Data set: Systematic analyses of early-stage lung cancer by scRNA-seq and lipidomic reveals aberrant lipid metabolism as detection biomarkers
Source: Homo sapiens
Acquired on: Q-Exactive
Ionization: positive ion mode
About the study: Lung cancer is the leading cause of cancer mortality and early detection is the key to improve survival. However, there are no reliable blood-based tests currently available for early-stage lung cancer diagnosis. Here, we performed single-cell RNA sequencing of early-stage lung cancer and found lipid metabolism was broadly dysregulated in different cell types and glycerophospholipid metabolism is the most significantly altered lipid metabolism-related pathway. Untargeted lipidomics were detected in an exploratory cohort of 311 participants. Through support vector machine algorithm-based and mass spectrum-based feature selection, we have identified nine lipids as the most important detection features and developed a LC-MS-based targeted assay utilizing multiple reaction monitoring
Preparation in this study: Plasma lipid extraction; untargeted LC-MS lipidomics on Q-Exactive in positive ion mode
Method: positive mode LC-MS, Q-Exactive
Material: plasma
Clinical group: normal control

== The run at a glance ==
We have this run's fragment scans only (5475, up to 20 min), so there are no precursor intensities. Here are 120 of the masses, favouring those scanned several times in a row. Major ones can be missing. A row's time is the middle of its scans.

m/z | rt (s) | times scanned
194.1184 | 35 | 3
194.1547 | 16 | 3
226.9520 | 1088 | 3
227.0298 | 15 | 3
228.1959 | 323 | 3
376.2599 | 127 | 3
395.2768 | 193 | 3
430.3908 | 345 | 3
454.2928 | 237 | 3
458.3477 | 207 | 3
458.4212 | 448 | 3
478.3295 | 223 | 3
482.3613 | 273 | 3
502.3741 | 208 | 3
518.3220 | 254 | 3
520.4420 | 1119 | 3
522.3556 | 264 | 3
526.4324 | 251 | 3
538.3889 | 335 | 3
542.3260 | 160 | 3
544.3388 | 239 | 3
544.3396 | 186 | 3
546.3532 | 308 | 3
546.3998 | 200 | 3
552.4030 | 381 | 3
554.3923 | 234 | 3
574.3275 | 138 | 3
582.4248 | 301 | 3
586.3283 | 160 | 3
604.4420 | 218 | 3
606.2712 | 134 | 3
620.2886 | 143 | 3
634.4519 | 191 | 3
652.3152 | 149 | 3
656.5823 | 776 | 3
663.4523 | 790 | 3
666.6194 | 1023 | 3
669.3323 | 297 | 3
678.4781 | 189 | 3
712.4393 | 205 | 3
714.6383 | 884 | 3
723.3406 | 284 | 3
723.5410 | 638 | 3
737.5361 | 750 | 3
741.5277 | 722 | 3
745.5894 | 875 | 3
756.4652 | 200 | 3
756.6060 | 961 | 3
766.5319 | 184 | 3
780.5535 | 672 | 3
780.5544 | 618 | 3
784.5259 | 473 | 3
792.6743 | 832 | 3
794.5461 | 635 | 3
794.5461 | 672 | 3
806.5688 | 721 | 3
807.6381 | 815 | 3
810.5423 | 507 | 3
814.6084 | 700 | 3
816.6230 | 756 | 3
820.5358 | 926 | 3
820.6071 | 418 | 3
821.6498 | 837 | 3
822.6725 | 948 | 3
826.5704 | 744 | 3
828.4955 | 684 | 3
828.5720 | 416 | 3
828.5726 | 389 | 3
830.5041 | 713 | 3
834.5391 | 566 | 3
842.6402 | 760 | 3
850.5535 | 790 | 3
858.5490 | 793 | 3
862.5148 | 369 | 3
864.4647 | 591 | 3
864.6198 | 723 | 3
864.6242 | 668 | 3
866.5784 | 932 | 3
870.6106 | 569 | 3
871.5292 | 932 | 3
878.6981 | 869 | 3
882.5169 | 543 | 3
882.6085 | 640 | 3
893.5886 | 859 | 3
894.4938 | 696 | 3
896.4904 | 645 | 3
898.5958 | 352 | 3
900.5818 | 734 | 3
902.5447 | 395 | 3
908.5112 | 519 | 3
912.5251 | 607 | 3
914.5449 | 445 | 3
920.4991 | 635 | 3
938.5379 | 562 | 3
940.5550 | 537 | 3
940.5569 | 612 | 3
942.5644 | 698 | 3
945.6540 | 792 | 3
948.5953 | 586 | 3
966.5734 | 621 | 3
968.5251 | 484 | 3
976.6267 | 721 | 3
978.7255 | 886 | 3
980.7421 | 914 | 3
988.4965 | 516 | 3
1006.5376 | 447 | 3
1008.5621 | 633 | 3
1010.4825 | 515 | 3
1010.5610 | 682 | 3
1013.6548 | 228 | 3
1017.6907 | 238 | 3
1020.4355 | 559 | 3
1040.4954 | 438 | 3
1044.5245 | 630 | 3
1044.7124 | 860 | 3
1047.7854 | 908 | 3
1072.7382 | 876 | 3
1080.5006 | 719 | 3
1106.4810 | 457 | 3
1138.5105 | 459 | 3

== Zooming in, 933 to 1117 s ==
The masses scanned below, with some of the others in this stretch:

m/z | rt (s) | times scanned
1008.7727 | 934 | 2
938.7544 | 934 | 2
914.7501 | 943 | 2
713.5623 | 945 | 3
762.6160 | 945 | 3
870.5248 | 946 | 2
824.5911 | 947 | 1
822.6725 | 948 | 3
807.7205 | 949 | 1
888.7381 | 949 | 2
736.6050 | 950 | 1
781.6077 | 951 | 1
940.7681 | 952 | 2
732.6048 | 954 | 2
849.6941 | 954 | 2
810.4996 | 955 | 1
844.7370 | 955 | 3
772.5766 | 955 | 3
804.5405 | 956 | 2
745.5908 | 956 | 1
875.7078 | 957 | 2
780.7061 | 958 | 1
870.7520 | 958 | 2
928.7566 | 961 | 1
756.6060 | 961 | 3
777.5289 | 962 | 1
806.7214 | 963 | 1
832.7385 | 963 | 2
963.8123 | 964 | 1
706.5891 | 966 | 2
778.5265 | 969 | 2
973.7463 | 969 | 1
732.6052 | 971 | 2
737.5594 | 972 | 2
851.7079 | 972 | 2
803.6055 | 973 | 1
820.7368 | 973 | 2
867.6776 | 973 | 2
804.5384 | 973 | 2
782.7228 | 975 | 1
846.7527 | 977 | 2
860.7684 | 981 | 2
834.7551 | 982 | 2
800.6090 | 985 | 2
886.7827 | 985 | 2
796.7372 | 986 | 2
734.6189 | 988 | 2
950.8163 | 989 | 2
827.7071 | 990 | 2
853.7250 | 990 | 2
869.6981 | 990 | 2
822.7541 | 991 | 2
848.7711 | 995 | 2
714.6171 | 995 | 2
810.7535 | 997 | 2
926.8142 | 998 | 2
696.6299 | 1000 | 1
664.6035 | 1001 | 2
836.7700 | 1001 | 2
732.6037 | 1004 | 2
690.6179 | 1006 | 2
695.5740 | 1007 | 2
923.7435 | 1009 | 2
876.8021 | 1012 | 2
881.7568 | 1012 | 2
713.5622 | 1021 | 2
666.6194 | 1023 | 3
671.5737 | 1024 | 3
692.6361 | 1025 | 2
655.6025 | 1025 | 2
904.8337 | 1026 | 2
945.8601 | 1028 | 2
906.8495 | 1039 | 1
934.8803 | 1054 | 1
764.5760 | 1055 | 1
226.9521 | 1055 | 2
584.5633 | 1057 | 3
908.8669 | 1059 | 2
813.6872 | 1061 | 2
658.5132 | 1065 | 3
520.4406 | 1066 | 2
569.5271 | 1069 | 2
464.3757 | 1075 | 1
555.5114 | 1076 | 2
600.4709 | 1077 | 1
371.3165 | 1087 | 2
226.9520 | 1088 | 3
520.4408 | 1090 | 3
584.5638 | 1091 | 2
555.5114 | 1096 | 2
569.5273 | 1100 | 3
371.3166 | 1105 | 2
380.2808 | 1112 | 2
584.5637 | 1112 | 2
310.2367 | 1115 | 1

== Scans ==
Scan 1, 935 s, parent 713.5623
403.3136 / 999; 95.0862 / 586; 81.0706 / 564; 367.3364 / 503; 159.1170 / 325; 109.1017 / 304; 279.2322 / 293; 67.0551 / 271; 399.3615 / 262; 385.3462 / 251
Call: Fragments with one fitting formula: 109.1017 C8H13+, 95.0862 C7H11+, 81.0706 C6H9+, 67.0551 C5H7+.

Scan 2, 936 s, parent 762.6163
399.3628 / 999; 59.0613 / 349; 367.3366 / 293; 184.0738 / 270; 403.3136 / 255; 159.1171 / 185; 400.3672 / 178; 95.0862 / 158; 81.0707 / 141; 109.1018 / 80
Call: Fragments with one fitting formula: 109.1018 C8H13+, 95.0862 C7H11+, 81.0707 C6H9+, 59.0613 C2H7N2+.

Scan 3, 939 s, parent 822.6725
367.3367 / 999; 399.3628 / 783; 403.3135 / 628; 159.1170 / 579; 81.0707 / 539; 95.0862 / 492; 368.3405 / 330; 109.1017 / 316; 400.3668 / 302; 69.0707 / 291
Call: Fragments with one fitting formula: 109.1017 C8H13+, 95.0862 C7H11+, 81.0707 C6H9+, 69.0707 C5H9+.

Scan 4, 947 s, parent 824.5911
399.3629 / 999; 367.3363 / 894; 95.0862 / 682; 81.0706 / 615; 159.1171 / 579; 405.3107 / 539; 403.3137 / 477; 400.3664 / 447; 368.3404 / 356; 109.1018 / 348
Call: Fragments with one fitting formula: 109.1018 C8H13+, 95.0862 C7H11+, 81.0706 C6H9+.

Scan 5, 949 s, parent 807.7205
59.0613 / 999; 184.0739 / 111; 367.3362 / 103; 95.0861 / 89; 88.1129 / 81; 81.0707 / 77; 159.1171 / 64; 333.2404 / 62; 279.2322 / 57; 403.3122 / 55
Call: Ion formula probably C49H95N2O6+. Another ion of the same compound would help confirm this.
Peak formulas, by exact mass:
- m/z 59.0613 C2H7N2+
- m/z 81.0707 C6H9+
- m/z 88.1129 C5H14N+
- m/z 95.0861 C7H11+
- m/z 159.1171 C12H15+
- m/z 279.2322 C18H31O2+
- m/z 333.2404 C16H33N2O5+
- m/z 403.3122 C28H39N2+

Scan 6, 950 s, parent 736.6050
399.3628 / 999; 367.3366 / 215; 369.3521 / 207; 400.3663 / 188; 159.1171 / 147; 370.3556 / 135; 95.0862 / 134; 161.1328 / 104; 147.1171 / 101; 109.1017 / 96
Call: Fragments with one fitting formula: 147.1171 C11H15+, 109.1017 C8H13+, 95.0862 C7H11+.

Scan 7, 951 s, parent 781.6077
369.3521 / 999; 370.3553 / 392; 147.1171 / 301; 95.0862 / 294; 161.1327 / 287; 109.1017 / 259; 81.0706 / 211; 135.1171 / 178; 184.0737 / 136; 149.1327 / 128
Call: Fragments with one fitting formula: 147.1171 C11H15+, 135.1171 C10H15+, 109.1017 C8H13+, 95.0862 C7H11+, 81.0706 C6H9+.

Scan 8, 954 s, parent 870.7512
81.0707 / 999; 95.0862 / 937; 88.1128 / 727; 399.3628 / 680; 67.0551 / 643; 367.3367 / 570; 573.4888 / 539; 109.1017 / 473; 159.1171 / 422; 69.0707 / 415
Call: The ion is C55H100NO6+.
Peak formulas, by exact mass:
- m/z 67.0551 C5H7+
- m/z 69.0707 C5H9+
- m/z 81.0707 C6H9+
- m/z 95.0862 C7H11+
- m/z 109.1017 C8H13+
- m/z 159.1171 C12H15+
- m/z 367.3367 C27H43+
- m/z 399.3628 C28H47O+
- m/z 573.4888 C37H65O4+

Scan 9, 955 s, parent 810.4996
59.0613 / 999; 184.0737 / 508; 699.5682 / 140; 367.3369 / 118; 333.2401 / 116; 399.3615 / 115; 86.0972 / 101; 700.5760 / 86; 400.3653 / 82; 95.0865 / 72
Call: Fragments with one fitting formula: 95.0865 C7H11+, 86.0972 C5H12N+, 59.0613 C2H7N2+.

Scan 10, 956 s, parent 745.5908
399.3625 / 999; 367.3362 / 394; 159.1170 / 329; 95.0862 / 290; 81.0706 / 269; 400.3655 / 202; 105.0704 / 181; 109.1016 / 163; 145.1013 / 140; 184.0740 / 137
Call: Fragments with one fitting formula: 109.1016 C8H13+, 105.0704 C8H9+, 95.0862 C7H11+, 81.0706 C6H9+. Ranked ion formulas (unconfirmed): C41H81N2O9+ 0.08.

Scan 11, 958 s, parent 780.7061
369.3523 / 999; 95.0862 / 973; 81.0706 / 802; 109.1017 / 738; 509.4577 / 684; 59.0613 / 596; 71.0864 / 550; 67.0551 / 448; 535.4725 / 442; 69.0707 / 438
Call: triacylglycerol; TG 45:1; C48H90O6; [M+NH4]+.
Peak formulas, by exact mass:
- m/z 67.0551 C5H7+
- m/z 69.0707 C5H9+
- m/z 71.0864 C5H11+
- m/z 81.0706 C6H9+
- m/z 95.0862 C7H11+
- m/z 109.1017 C8H13+
- m/z 369.3523 C27H45+
- m/z 509.4577 C32H61O4+
- m/z 535.4725 C34H63O4+

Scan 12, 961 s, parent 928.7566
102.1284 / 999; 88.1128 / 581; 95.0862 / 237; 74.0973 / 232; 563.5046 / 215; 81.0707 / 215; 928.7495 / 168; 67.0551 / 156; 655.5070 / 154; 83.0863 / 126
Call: Fragments with one fitting formula: 102.1284 C6H16N+, 95.0862 C7H11+, 88.1128 C5H14N+, 83.0863 C6H11+, 81.0707 C6H9+, 74.0973 C4H12N+, 67.0551 C5H7+.

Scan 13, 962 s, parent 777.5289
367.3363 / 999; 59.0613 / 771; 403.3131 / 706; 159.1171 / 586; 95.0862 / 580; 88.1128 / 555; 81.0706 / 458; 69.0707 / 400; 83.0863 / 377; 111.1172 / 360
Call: Fragments with one fitting formula: 111.1172 C8H15+, 95.0862 C7H11+, 88.1128 C5H14N+, 83.0863 C6H11+, 81.0706 C6H9+, 69.0707 C5H9+, 59.0613 C2H7N2+.

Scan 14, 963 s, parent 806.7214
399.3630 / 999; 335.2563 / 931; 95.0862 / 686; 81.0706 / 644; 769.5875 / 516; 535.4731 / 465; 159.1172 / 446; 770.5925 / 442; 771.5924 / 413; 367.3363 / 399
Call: Lipid: TG 47:2 (C50H92O6, [M+NH4]+).
Peak formulas, by exact mass:
- m/z 81.0706 C6H9+
- m/z 95.0862 C7H11+
- m/z 159.1172 C12H15+
- m/z 367.3363 C27H43+
- m/z 399.3630 C28H47O+
- m/z 535.4731 C34H63O4+

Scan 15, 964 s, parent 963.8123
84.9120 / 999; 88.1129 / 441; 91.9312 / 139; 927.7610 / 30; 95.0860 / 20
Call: The ion is C61H107N2O6+. Another ion of the same compound would help confirm this. Much of the strong signal is not assigned to this ion.

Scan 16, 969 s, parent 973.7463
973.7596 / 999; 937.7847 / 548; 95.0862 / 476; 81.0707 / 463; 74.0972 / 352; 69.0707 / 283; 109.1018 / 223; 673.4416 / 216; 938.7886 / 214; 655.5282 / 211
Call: Fragments with one fitting formula: 109.1018 C8H13+, 95.0862 C7H11+, 81.0707 C6H9+, 74.0972 C4H12N+, 69.0707 C5H9+.

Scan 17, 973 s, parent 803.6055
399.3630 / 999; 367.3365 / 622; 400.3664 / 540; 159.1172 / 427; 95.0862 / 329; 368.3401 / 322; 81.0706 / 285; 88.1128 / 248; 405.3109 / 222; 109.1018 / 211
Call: Fragments with one fitting formula: 159.1172 C12H15+, 109.1018 C8H13+, 95.0862 C7H11+, 88.1128 C5H14N+, 81.0706 C6H9+.

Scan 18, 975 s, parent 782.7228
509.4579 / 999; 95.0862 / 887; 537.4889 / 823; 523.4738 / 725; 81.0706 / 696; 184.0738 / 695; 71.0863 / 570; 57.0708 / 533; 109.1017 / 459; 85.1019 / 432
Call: Formula only (level 4): ion C48H96NO6+; adduct uncertain.
Peak formulas, by exact mass:
- m/z 57.0708 C4H9+
- m/z 71.0863 C5H11+
- m/z 81.0706 C6H9+
- m/z 85.1019 C6H13+
- m/z 95.0862 C7H11+
- m/z 109.1017 C8H13+
- m/z 509.4579 C32H61O4+
- m/z 523.4738 C33H63O4+
- m/z 537.4889 C34H65O4+

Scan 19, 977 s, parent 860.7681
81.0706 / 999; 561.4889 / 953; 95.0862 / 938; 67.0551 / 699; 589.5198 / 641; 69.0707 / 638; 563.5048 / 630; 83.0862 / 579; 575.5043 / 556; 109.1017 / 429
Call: The ion is C54H102NO6+.
Peak formulas, by exact mass:
- m/z 67.0551 C5H7+
- m/z 69.0707 C5H9+
- m/z 81.0706 C6H9+
- m/z 83.0862 C6H11+
- m/z 95.0862 C7H11+
- m/z 109.1017 C8H13+
- m/z 561.4889 C36H65O4+
- m/z 563.5048 C36H67O4+
- m/z 575.5043 C37H67O4+
- m/z 589.5198 C38H69O4+

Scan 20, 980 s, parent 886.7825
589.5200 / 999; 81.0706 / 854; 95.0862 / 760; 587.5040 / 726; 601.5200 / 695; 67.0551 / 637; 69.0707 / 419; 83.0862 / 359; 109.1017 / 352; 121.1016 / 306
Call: The ion is C56H104NO6+.
Peak formulas, by exact mass:
- m/z 67.0551 C5H7+
- m/z 69.0707 C5H9+
- m/z 81.0706 C6H9+
- m/z 83.0862 C6H11+
- m/z 95.0862 C7H11+
- m/z 109.1017 C8H13+
- m/z 121.1016 C9H13+
- m/z 587.5040 C38H67O4+
- m/z 589.5200 C38H69O4+
- m/z 601.5200 C39H69O4+

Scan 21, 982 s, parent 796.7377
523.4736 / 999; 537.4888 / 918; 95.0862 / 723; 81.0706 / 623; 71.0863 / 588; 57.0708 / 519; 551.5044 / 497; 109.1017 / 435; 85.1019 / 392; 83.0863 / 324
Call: The ion is C49H98NO6+.
Peak formulas, by exact mass:
- m/z 57.0708 C4H9+
- m/z 71.0863 C5H11+
- m/z 81.0706 C6H9+
- m/z 83.0863 C6H11+
- m/z 85.1019 C6H13+
- m/z 95.0862 C7H11+
- m/z 109.1017 C8H13+
- m/z 523.4736 C33H63O4+
- m/z 537.4888 C34H65O4+
- m/z 551.5044 C35H67O4+

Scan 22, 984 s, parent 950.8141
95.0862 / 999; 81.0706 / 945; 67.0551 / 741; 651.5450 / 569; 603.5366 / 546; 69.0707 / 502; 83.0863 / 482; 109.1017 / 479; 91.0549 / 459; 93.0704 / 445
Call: The ion is C61H108NO6+. Class: Glycerolipids.
Peak formulas, by exact mass:
- m/z 67.0551 C5H7+
- m/z 69.0707 C5H9+
- m/z 81.0706 C6H9+
- m/z 83.0863 C6H11+
- m/z 91.0549 C7H7+
- m/z 93.0704 C7H9+
- m/z 95.0862 C7H11+
- m/z 109.1017 C8H13+
- m/z 603.5366 C39H71O4+
- m/z 651.5450 C39H73NO6+•

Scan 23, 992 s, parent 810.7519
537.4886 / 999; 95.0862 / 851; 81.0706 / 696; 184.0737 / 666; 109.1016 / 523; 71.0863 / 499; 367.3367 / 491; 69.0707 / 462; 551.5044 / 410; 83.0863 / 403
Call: Formula only (level 4): ion C50H100NO6+; adduct uncertain.
Peak formulas, by exact mass:
- m/z 69.0707 C5H9+
- m/z 71.0863 C5H11+
- m/z 81.0706 C6H9+
- m/z 83.0863 C6H11+
- m/z 95.0862 C7H11+
- m/z 109.1016 C8H13+
- m/z 367.3367 C27H43+
- m/z 537.4886 C34H65O4+
- m/z 551.5044 C35H67O4+

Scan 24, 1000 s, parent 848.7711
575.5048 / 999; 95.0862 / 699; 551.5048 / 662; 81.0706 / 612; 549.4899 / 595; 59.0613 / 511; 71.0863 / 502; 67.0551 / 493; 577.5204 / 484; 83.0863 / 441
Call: The ion is C53H102NO6+.
Peak formulas, by exact mass:
- m/z 67.0551 C5H7+
- m/z 71.0863 C5H11+
- m/z 81.0706 C6H9+
- m/z 83.0863 C6H11+
- m/z 95.0862 C7H11+
- m/z 549.4899 C35H65O4+
- m/z 551.5048 C35H67O4+
- m/z 575.5048 C37H67O4+
- m/z 577.5204 C37H69O4+

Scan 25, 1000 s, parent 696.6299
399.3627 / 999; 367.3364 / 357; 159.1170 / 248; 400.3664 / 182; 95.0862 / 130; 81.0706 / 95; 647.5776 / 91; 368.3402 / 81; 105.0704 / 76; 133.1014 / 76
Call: Ion C46H82NO3+, likely [M+NH4]+ of C46H78O3; structure open. Class: Steroids and steroid derivatives.
Peak formulas, by exact mass:
- m/z 81.0706 C6H9+
- m/z 95.0862 C7H11+
- m/z 105.0704 C8H9+
- m/z 133.1014 C10H13+
- m/z 159.1170 C12H15+
- m/z 367.3364 C27H43+
- m/z 399.3627 C28H47O+
- m/z 647.5776 C45H75O2+

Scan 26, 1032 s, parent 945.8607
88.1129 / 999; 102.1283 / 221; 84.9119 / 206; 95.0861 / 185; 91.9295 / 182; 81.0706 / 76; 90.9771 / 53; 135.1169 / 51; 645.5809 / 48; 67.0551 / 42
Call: The ion is C59H113N2O6+. Another ion of the same compound would help confirm this.
Peak formulas, by exact mass:
- m/z 67.0551 C5H7+
- m/z 81.0706 C6H9+
- m/z 88.1129 C5H14N+
- m/z 95.0861 C7H11+
- m/z 102.1283 C6H16N+
- m/z 135.1169 C10H15+

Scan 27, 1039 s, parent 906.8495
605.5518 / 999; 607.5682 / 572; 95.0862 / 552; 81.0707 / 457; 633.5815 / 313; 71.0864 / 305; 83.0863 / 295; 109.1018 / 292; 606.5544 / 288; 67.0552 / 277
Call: The ion is C57H112NO6+.
Peak formulas, by exact mass:
- m/z 67.0552 C5H7+
- m/z 71.0864 C5H11+
- m/z 81.0707 C6H9+
- m/z 83.0863 C6H11+
- m/z 95.0862 C7H11+
- m/z 109.1018 C8H13+
- m/z 605.5518 C39H73O4+
- m/z 607.5682 C39H75O4+
- m/z 633.5815 C41H77O4+

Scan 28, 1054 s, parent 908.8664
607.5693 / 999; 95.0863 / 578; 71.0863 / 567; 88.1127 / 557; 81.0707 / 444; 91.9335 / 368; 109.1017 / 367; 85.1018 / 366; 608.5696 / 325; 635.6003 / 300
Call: The ion is C57H114NO6+.
Peak formulas, by exact mass:
- m/z 71.0863 C5H11+
- m/z 81.0707 C6H9+
- m/z 85.1018 C6H13+
- m/z 95.0863 C7H11+
- m/z 109.1017 C8H13+
- m/z 607.5693 C39H75O4+
- m/z 635.6003 C41H79O4+

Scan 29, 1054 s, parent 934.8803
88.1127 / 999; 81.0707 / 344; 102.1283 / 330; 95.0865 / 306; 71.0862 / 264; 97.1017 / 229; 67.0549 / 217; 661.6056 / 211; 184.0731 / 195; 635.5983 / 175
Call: The ion is C59H116NO6+.
Peak formulas, by exact mass:
- m/z 67.0549 C5H7+
- m/z 71.0862 C5H11+
- m/z 81.0707 C6H9+
- m/z 95.0865 C7H11+
- m/z 97.1017 C7H13+
- m/z 635.5983 C41H79O4+
- m/z 661.6056 C42H79NO4+•

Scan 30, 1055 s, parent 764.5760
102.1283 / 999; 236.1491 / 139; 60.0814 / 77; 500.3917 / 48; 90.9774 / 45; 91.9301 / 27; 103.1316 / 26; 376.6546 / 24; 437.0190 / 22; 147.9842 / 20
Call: Fragments with one fitting formula: 102.1283 C6H16N+, 60.0814 C3H10N+.

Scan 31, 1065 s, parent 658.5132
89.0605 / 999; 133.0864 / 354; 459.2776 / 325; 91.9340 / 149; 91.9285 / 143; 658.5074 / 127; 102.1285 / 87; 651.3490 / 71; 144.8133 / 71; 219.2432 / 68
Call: Fragments with one fitting formula: 102.1285 C6H16N+, 89.0605 C4H9O2+.

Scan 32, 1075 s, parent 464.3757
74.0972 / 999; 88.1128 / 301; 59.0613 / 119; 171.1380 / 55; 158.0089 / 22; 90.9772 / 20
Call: Fragments with one fitting formula: 88.1128 C5H14N+, 74.0972 C4H12N+, 59.0613 C2H7N2+.

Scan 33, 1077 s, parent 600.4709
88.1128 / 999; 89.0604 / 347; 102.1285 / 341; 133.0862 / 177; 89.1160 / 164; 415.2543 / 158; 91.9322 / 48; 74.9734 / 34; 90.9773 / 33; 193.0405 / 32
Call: Fragments with one fitting formula: 102.1285 C6H16N+, 89.0604 C4H9O2+, 88.1128 C5H14N+.

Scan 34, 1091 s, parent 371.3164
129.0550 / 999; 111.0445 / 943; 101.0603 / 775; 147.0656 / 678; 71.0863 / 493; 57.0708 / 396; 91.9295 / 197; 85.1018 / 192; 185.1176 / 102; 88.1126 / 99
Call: Tentative: Di(2-ethylhexyl) adipate (C22H42O4, [M+H]+), CCCCC(CC)COC(=O)CCCCC(=O)OCC(CC)CCCC, or a close isomer.
Peak formulas, by exact mass:
- m/z 57.0708 C4H9+
- m/z 71.0863 C5H11+
- m/z 101.0603 C5H9O2+
- m/z 111.0445 C6H7O2+
- m/z 129.0550 C6H9O3+
- m/z 147.0656 C6H11O4+

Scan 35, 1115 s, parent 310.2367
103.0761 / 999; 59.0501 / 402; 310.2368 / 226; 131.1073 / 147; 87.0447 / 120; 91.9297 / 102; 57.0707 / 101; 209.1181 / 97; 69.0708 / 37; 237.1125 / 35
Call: Ranked ion formulas (unconfirmed): C18H32NO3+ 0.76. If right, neutral C18H31NO3, [M+H]+. Under C18H32NO3+: fragments: 209.1181 C12H17O3+, 131.1073 C7H15O2+, 103.0761 C5H11O2+, 87.0447 C4H7O2+, 59.0501 C3H7O+, 57.0707 C4H9+.

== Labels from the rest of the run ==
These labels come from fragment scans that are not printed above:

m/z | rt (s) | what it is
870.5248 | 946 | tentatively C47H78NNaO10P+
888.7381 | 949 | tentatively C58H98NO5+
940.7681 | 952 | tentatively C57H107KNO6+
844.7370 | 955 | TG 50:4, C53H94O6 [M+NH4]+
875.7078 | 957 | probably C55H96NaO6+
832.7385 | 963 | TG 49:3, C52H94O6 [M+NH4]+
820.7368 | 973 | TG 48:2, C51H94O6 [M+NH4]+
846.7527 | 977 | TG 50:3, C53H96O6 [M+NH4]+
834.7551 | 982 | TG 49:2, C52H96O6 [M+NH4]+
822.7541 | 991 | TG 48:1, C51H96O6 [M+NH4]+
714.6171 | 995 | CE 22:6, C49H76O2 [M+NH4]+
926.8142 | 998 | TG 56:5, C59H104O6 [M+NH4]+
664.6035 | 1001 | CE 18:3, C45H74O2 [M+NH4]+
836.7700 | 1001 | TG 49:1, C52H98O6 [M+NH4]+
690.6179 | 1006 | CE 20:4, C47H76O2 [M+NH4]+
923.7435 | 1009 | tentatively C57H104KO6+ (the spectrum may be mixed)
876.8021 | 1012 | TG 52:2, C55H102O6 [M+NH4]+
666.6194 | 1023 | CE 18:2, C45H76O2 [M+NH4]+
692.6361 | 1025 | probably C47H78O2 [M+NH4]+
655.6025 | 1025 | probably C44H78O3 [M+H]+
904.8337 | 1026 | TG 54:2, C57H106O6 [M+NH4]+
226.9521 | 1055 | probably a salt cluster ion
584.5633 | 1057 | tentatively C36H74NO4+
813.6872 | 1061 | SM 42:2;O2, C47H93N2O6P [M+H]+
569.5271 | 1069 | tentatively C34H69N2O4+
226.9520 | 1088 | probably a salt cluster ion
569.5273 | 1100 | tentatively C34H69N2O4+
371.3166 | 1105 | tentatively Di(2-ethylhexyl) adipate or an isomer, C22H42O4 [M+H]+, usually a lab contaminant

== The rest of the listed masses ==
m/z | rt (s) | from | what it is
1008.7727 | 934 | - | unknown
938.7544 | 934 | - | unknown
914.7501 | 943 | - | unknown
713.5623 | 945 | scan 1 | unknown
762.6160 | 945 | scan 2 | unknown
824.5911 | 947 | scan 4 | unknown
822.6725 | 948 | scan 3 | unknown
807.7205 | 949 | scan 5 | tentatively C49H95N2O6+
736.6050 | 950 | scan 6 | unknown
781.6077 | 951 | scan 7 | unknown
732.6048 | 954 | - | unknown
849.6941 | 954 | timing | probably [M+Na]+ of the molecule that gives 844.7370 (TG 50:4)
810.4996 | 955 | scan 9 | unknown
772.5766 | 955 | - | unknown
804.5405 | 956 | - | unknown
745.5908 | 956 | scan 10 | unknown
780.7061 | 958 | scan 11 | TG 45:1, C48H90O6 [M+NH4]+
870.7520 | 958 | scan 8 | C55H100NO6+
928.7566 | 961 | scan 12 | unknown
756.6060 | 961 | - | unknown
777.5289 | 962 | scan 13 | unknown
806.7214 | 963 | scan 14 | TG 47:2, C50H92O6 [M+NH4]+
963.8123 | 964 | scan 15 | probably C61H107N2O6+ (the spectrum may be mixed)
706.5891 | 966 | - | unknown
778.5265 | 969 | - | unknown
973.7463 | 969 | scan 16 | unknown
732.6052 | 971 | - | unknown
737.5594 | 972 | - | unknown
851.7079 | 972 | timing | probably [M+Na]+ of the molecule that gives 846.7527 (TG 50:3)
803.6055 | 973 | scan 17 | unknown
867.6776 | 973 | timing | probably [M+K]+ of the molecule that gives 846.7527 (TG 50:3)
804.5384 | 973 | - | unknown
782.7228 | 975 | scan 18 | C48H96NO6+
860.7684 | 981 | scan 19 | C54H102NO6+
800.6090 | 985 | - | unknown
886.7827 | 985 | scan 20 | C56H104NO6+
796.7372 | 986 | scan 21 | C49H98NO6+
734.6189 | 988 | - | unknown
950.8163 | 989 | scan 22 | C61H108NO6+
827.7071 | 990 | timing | probably [M+Na]+ of the molecule that gives 822.7541 (TG 48:1)
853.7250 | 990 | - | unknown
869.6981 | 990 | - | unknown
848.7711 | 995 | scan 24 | C53H102NO6+
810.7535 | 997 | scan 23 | C50H100NO6+
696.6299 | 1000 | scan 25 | probably C46H78O3 [M+NH4]+
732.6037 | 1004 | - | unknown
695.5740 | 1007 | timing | probably [M+Na]+ of the molecule that gives 690.6179 (CE 20:4)
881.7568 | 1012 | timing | probably [M+Na]+ of the molecule that gives 876.8021 (TG 52:2)
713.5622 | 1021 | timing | probably [M+K]+ of the molecule that gives 692.6361 (C47H78O2)
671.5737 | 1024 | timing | probably [M+Na]+ of the molecule that gives 666.6194 (CE 18:2)
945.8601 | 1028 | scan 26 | probably C59H113N2O6+
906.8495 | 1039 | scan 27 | C57H112NO6+
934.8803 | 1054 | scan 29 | C59H116NO6+
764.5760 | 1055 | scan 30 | unknown
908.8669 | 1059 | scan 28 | C57H114NO6+
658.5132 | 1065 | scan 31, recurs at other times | unknown (perhaps background, or a peak's tail)
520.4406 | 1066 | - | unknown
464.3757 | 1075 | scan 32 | unknown
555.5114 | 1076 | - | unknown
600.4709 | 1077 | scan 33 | unknown
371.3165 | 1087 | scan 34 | tentatively Di(2-ethylhexyl) adipate or an isomer, C22H42O4 [M+H]+, usually a lab contaminant
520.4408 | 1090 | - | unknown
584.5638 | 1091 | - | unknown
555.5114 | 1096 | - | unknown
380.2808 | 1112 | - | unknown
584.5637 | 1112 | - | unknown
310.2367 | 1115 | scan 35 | unknown

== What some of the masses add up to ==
- At 955 s, 2 masses probably come from one molecule, TG 50:4 (C53H94O6): 844.7370 [M+NH4]+ and 849.6941 [M+Na]+.
- At 977 s, 3 masses probably come from one molecule, TG 50:3 (C53H96O6): 846.7527 [M+NH4]+, 851.7079 [M+Na]+ and 867.6776 [M+K]+.
- At 991 s, 2 masses probably come from one molecule, TG 48:1 (C51H96O6): 822.7541 [M+NH4]+ and 827.7071 [M+Na]+.
- At 1006 s, 2 masses probably come from one molecule, CE 20:4 (C47H76O2): 690.6179 [M+NH4]+ and 695.5740 [M+Na]+.
- At 1012 s, 2 masses probably come from one molecule, TG 52:2 (C55H102O6): 876.8021 [M+NH4]+ and 881.7568 [M+Na]+.
- At 1023 s, 2 masses probably come from one molecule, CE 18:2 (C45H76O2): 666.6194 [M+NH4]+ and 671.5737 [M+Na]+.
- At 1025 s, 2 masses probably come from one molecule, C47H78O2: 692.6361 [M+NH4]+ and 713.5622 [M+K]+.